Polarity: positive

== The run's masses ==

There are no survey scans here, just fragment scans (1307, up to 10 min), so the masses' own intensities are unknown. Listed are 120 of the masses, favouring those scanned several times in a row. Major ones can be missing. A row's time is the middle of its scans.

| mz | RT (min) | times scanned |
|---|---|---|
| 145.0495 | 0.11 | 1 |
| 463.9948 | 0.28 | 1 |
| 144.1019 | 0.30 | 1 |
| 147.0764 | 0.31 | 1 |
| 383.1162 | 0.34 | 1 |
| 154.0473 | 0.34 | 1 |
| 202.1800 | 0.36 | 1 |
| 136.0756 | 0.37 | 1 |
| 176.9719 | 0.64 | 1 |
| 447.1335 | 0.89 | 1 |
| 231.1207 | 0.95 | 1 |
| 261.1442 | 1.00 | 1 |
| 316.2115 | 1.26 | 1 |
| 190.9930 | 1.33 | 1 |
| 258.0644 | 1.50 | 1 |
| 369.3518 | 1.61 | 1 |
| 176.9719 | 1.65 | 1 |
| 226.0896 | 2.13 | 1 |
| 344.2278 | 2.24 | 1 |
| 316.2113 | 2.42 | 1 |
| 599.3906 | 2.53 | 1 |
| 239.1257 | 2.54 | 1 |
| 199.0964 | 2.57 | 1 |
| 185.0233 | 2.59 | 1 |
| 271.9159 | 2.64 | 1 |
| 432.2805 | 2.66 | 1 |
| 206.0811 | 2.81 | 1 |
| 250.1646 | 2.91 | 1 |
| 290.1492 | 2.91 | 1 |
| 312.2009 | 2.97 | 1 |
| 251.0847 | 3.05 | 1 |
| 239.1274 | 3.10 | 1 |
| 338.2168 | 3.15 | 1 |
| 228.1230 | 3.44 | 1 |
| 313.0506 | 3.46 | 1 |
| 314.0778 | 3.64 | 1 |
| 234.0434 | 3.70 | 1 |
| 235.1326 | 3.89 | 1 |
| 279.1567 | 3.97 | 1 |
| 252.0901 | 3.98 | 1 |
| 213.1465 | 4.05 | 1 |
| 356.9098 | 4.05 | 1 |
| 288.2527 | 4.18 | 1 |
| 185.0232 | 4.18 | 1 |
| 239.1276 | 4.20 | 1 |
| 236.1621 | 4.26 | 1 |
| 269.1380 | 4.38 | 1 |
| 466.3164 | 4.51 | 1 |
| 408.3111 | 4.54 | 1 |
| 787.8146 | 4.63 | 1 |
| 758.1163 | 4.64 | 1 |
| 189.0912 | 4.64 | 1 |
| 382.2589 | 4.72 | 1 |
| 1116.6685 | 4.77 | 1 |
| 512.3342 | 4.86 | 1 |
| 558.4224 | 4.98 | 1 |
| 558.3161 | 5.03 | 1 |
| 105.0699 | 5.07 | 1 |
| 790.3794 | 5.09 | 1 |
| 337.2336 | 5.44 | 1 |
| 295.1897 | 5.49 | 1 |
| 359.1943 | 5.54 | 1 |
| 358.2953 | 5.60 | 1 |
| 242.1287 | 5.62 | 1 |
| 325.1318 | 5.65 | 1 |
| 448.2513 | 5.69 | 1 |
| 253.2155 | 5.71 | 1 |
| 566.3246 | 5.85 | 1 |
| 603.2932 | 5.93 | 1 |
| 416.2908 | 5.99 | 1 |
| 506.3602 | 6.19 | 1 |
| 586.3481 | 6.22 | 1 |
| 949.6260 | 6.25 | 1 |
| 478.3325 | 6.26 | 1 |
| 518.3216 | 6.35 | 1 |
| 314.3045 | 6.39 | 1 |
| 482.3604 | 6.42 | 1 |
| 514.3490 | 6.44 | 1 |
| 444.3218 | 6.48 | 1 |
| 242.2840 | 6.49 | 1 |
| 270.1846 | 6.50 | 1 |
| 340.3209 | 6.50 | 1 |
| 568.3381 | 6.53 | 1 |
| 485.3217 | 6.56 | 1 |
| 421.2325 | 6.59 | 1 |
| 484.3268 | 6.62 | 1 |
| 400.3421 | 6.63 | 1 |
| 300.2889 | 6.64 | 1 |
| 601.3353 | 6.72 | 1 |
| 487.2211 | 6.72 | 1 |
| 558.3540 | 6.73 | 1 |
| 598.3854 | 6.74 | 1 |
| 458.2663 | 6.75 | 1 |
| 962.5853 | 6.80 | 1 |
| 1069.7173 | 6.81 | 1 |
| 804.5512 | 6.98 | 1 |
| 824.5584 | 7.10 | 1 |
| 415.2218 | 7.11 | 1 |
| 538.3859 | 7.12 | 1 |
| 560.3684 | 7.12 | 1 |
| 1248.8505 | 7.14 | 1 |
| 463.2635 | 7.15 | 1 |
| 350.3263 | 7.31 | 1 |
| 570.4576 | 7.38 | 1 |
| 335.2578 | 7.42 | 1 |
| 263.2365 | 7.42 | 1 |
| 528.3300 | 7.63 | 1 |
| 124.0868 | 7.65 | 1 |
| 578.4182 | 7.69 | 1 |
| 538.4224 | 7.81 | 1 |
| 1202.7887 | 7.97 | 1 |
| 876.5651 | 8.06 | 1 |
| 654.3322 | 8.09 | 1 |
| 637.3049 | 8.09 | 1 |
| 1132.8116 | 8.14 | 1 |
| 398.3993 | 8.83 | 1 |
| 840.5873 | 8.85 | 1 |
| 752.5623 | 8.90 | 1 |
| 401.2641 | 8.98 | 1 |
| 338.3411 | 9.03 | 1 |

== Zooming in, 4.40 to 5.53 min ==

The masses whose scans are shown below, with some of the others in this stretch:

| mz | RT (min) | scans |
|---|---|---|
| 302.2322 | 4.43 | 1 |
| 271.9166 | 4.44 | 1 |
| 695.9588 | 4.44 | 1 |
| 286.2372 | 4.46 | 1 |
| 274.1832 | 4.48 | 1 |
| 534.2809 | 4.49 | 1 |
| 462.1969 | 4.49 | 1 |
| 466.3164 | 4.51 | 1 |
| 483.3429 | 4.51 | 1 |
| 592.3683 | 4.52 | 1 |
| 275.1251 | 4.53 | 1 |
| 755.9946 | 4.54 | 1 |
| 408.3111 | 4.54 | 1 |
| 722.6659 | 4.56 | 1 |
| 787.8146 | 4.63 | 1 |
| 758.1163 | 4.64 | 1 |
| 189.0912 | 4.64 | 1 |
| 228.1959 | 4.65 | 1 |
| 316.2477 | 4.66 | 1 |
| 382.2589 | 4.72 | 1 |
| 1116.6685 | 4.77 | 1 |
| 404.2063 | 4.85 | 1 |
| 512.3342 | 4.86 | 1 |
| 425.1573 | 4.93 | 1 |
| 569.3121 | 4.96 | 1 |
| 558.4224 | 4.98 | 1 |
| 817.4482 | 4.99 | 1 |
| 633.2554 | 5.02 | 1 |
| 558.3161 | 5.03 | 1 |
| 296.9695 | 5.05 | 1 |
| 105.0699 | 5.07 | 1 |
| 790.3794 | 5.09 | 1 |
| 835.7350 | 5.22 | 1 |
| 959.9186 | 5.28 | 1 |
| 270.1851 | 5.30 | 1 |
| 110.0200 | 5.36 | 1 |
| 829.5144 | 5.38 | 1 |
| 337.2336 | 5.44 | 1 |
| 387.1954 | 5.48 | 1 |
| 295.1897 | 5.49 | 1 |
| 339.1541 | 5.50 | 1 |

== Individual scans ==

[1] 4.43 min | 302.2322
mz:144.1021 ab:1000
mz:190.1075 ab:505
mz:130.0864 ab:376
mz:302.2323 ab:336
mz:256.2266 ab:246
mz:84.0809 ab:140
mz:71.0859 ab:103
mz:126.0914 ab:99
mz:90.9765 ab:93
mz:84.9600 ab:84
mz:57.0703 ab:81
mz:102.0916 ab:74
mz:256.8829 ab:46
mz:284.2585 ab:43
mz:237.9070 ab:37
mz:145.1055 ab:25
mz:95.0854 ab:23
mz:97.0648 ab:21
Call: Fragment formulas: 190.1075 C8H16NO4+, 144.1021 C7H14NO2+. C16H32NO4+; most likely C16H31NO4 as [M+H]+. No structure assigned. (p = 0.98)

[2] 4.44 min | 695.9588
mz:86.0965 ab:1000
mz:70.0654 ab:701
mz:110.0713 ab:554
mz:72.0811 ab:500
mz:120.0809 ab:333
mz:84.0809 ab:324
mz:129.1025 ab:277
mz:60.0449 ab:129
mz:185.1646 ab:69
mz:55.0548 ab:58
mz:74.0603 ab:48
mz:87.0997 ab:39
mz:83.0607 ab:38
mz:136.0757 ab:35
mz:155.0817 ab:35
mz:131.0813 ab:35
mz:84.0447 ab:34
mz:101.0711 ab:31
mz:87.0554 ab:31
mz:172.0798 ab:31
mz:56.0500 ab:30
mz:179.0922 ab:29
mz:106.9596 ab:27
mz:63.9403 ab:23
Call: By mass alone: 120.0809 C8H10N+, 110.0713 C5H8N3+, 86.0965 C5H12N+, 72.0811 C4H10N+, 70.0654 C4H8N+. No formula scored well. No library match.

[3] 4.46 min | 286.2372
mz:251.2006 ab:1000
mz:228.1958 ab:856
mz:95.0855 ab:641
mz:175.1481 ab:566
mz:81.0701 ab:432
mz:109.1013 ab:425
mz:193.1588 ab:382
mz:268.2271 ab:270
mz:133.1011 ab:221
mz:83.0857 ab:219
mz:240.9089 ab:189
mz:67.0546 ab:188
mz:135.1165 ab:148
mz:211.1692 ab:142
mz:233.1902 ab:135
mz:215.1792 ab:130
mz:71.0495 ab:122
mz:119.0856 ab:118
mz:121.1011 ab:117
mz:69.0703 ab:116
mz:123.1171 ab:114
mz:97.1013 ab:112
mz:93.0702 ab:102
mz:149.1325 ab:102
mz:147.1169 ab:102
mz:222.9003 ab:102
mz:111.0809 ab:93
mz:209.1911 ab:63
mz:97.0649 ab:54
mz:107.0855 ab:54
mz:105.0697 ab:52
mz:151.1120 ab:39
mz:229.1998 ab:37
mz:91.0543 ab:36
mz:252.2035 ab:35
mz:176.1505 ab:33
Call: Ion formula C16H32NO3+; adduct and structure open. (p = 0.97)

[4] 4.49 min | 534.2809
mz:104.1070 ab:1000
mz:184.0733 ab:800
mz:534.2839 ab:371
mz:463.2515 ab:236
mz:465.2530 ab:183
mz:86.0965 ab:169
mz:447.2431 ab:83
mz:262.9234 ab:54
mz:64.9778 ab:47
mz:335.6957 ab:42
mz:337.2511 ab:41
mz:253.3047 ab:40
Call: By mass alone: 104.1070 C5H14NO+, 86.0965 C5H12N+. No formula scored well. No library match.

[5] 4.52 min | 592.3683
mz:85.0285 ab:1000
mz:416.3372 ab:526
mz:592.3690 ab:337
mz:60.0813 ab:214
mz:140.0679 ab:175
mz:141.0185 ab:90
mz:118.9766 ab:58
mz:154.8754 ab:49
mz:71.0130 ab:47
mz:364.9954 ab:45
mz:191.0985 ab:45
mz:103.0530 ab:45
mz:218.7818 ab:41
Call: Precursor loses C6H8O6 to 416.3372. Peaks explained: 416.3372 C23H46NO5+, 85.0285 C4H5O2+. C29H54NO11+; most likely C29H53NO11 as [M+H]+. No structure assigned. (p = 0.81).
Possible structures for C29H53NO11 [M+H]+ (probability):
C[N+](C)(C)CC(CC(=O)[O-])OC(=O)CCCCCCCCCCCCCCCOC1OC(C(=O)O)C(O)C(O)C1O (in silico) 17%
none of these 83%

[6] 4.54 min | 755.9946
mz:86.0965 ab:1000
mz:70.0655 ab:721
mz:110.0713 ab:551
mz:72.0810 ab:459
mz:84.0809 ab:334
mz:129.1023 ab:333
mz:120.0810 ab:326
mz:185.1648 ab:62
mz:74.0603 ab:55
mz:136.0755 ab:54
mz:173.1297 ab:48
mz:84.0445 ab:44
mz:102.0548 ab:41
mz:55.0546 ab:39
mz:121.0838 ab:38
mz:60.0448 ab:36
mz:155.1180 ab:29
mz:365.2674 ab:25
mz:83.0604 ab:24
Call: By mass alone: 110.0713 C5H8N3+, 86.0965 C5H12N+, 84.0809 C5H10N+, 72.0810 C4H10N+, 70.0655 C4H8N+. No formula scored well. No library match.

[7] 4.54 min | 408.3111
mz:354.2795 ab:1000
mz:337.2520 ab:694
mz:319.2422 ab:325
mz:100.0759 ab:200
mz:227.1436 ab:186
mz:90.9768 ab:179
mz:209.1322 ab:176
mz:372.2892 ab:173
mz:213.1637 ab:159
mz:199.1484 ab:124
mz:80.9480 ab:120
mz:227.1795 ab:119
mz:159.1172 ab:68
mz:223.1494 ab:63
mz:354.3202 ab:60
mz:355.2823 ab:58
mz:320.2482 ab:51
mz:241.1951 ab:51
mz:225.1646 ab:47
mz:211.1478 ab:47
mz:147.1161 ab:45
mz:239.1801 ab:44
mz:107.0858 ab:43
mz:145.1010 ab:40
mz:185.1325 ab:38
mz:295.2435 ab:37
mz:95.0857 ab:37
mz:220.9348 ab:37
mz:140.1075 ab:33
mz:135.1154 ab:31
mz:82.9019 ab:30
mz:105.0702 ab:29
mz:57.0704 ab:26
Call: Fragments: 354.2795 C24H36NO+, 337.2520 C24H33O+, 319.2422 C24H31+, 100.0759 C5H10NO+. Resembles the [M+H]+ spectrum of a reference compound (CC(CCC(=O)OCCN)C1CCC2C3C(O)CC4CC(O)CCC4(C)C3CC(O)C12C, m/z 452.3370); the precursor differs by -C2H4O. Formula C24H41NO4, [M+H]+. Treat the relationship as a lead only.

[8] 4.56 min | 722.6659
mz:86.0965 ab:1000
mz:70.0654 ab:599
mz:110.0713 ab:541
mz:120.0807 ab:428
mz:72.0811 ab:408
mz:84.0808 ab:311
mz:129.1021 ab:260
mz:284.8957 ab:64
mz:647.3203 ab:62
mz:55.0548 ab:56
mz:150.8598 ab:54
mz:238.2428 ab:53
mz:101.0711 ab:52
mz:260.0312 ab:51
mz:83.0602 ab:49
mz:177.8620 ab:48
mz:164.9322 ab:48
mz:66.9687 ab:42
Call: By mass alone: 120.0807 C8H10N+, 110.0713 C5H8N3+, 86.0965 C5H12N+, 72.0811 C4H10N+, 70.0654 C4H8N+. No formula scored well. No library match.

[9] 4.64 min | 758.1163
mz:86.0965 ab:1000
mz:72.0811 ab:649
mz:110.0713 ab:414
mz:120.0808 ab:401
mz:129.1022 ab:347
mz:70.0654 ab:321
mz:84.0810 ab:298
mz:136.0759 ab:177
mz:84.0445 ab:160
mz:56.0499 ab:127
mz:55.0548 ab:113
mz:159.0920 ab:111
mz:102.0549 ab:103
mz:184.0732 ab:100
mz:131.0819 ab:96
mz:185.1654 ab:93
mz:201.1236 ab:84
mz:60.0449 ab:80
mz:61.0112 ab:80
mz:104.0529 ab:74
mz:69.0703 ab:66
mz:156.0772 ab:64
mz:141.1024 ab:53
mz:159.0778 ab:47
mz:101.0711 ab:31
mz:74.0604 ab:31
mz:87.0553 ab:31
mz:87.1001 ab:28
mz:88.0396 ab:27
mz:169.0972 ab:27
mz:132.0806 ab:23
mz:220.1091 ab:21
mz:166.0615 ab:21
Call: By mass alone: 129.1022 C6H13N2O+, 120.0808 C8H10N+, 110.0713 C5H8N3+, 86.0965 C5H12N+, 72.0811 C4H10N+. No formula scored well. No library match.

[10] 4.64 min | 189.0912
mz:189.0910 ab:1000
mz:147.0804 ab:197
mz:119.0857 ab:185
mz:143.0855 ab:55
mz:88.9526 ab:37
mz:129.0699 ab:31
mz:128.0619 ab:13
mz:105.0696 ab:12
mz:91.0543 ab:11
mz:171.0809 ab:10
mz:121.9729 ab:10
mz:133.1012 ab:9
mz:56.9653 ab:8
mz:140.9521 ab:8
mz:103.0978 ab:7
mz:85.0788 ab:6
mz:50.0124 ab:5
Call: Assigned product ions: 147.0804 C10H11O+, 143.0855 C11H11+, 129.0699 C10H9+, 119.0857 C9H11+. Ion formula C12H13O2+; adduct and structure open. (p = 1.00)

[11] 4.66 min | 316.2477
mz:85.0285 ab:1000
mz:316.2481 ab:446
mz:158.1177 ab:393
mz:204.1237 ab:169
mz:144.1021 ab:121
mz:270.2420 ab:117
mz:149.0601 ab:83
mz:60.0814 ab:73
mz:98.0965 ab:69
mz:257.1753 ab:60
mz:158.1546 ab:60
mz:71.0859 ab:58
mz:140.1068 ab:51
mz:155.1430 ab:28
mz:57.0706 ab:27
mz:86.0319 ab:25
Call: Assigned product ions: 204.1237 C9H18NO4+, 158.1177 C8H16NO2+, 85.0285 C4H5O2+. Lipid: CAR 10:0 (C17H33NO4, [M+H]+).

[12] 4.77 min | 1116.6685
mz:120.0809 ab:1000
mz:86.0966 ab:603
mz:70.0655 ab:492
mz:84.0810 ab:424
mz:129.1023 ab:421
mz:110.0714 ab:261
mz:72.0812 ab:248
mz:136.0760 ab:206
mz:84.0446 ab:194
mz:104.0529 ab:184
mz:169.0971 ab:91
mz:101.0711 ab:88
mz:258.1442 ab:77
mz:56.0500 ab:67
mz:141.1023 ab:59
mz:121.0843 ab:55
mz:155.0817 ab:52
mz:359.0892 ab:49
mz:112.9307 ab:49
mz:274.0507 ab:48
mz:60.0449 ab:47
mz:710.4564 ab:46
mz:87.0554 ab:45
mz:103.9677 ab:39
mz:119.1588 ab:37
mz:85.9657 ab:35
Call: By mass alone: 129.1023 C6H13N2O+, 120.0809 C8H10N+, 86.0966 C5H12N+, 84.0810 C5H10N+, 70.0655 C4H8N+. No formula scored well. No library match.

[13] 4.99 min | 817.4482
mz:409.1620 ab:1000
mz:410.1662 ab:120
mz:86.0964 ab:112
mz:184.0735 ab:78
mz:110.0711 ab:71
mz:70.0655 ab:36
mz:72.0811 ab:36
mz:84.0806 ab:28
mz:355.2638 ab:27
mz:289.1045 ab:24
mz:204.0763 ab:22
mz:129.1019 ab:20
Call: By mass alone: 110.0711 C5H8N3+, 86.0964 C5H12N+. No formula scored well. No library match.

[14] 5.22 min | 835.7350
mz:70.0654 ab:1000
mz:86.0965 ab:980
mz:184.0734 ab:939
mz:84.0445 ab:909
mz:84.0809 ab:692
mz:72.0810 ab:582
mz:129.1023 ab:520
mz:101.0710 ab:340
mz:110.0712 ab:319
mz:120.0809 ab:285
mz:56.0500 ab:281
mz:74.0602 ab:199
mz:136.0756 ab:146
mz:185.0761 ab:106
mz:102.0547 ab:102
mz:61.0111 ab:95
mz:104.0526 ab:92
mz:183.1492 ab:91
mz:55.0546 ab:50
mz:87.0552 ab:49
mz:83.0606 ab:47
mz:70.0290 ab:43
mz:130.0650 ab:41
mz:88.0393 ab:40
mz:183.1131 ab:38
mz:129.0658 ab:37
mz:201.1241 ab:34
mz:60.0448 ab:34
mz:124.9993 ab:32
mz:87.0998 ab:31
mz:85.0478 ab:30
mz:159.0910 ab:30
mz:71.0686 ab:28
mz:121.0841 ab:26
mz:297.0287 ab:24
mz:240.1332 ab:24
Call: By mass alone: 86.0965 C5H12N+, 84.0809 C5H10N+, 84.0445 C4H6NO+, 72.0810 C4H10N+, 70.0654 C4H8N+. No formula scored well. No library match.

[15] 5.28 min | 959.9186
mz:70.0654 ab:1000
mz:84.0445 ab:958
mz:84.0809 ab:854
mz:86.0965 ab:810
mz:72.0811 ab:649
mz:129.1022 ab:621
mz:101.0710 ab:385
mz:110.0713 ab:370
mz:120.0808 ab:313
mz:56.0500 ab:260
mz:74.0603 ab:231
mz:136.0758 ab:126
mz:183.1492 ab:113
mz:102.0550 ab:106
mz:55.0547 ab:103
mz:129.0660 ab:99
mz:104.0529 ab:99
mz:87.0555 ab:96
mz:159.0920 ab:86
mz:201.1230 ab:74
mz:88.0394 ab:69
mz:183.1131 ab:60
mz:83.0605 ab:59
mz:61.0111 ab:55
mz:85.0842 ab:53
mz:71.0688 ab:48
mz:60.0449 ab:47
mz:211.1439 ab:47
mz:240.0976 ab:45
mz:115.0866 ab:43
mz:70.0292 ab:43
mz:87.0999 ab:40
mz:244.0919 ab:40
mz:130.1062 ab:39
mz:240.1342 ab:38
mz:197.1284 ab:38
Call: By mass alone: 86.0965 C5H12N+, 84.0809 C5H10N+, 84.0445 C4H6NO+, 72.0811 C4H10N+, 70.0654 C4H8N+. No formula scored well. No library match.

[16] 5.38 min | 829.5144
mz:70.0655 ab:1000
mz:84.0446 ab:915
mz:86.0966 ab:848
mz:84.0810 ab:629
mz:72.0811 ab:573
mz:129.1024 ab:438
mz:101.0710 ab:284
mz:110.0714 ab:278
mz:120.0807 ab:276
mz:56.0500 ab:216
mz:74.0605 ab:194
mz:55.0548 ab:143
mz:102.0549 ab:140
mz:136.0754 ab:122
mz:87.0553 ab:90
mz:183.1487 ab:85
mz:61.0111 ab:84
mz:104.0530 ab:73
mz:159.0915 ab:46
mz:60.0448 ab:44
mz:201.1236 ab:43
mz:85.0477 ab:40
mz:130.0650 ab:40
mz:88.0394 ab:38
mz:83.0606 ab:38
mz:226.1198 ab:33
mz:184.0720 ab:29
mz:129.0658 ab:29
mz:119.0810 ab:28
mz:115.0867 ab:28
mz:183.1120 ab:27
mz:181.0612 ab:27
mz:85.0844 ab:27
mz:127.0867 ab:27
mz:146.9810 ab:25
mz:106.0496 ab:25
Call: By mass alone: 86.0966 C5H12N+, 84.0810 C5H10N+, 84.0446 C4H6NO+, 72.0811 C4H10N+, 70.0655 C4H8N+. No formula scored well. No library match.

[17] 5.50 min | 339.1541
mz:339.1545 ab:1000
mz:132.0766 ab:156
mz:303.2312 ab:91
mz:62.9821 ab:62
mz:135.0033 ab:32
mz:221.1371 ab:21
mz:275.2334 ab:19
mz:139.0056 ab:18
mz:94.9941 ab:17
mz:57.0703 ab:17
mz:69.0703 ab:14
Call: By mass alone: 69.0703 C5H9+, 57.0703 C4H9+. No formula scored well. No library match.

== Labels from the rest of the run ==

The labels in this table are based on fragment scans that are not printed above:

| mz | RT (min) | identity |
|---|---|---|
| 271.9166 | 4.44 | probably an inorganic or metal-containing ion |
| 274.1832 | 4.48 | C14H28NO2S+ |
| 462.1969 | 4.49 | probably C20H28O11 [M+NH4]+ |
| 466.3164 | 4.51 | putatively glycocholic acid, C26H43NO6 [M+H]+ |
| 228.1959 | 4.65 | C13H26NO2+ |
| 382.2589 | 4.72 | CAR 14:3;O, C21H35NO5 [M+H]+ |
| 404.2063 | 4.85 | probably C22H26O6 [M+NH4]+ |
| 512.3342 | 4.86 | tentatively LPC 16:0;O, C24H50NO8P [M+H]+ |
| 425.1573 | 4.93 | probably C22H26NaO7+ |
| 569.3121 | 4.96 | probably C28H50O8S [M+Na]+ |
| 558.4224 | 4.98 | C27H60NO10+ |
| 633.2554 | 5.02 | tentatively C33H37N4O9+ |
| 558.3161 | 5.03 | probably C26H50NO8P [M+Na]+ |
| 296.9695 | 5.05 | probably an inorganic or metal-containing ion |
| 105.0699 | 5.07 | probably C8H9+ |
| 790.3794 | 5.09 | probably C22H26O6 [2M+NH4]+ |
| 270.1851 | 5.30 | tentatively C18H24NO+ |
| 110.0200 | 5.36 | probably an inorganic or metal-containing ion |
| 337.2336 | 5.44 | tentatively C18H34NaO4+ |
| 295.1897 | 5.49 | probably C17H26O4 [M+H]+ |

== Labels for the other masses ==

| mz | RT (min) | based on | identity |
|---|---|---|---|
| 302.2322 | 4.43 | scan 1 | probably C16H31NO4 [M+H]+ |
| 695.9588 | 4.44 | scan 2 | unknown |
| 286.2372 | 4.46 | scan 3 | C16H32NO3+ |
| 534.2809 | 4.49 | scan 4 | unknown |
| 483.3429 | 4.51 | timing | probably [M+NH4]+ of the molecule that gives 466.3164 (putatively glycocholic acid) |
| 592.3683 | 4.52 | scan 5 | probably C29H53NO11 [M+H]+ |
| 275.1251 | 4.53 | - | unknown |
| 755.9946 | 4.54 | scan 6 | unknown |
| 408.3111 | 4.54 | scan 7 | probably C24H41NO4 [M+H]+ |
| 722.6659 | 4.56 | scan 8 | unknown |
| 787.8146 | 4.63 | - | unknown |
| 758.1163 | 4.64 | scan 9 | unknown |
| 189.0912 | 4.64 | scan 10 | C12H13O2+ |
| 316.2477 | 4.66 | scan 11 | CAR 10:0, C17H33NO4 [M+H]+ |
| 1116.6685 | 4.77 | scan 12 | unknown |
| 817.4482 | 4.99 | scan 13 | unknown |
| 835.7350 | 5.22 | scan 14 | unknown |
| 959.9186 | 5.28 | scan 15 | unknown |
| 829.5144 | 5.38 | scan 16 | unknown |
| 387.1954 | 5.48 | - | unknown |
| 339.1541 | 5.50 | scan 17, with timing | probably [M+2Na-H]+ of the molecule that gives 295.1897 (C17H26O4) |

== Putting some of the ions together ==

- At 4.51 min, 2 masses probably come from one molecule, putatively glycocholic acid (C26H43NO6): 466.3164 [M+H]+ and 483.3429 [M+NH4]+.
- At 5.49 min, 2 masses probably come from one molecule, C17H26O4: 295.1897 [M+H]+ and 339.1541 [M+2Na-H]+.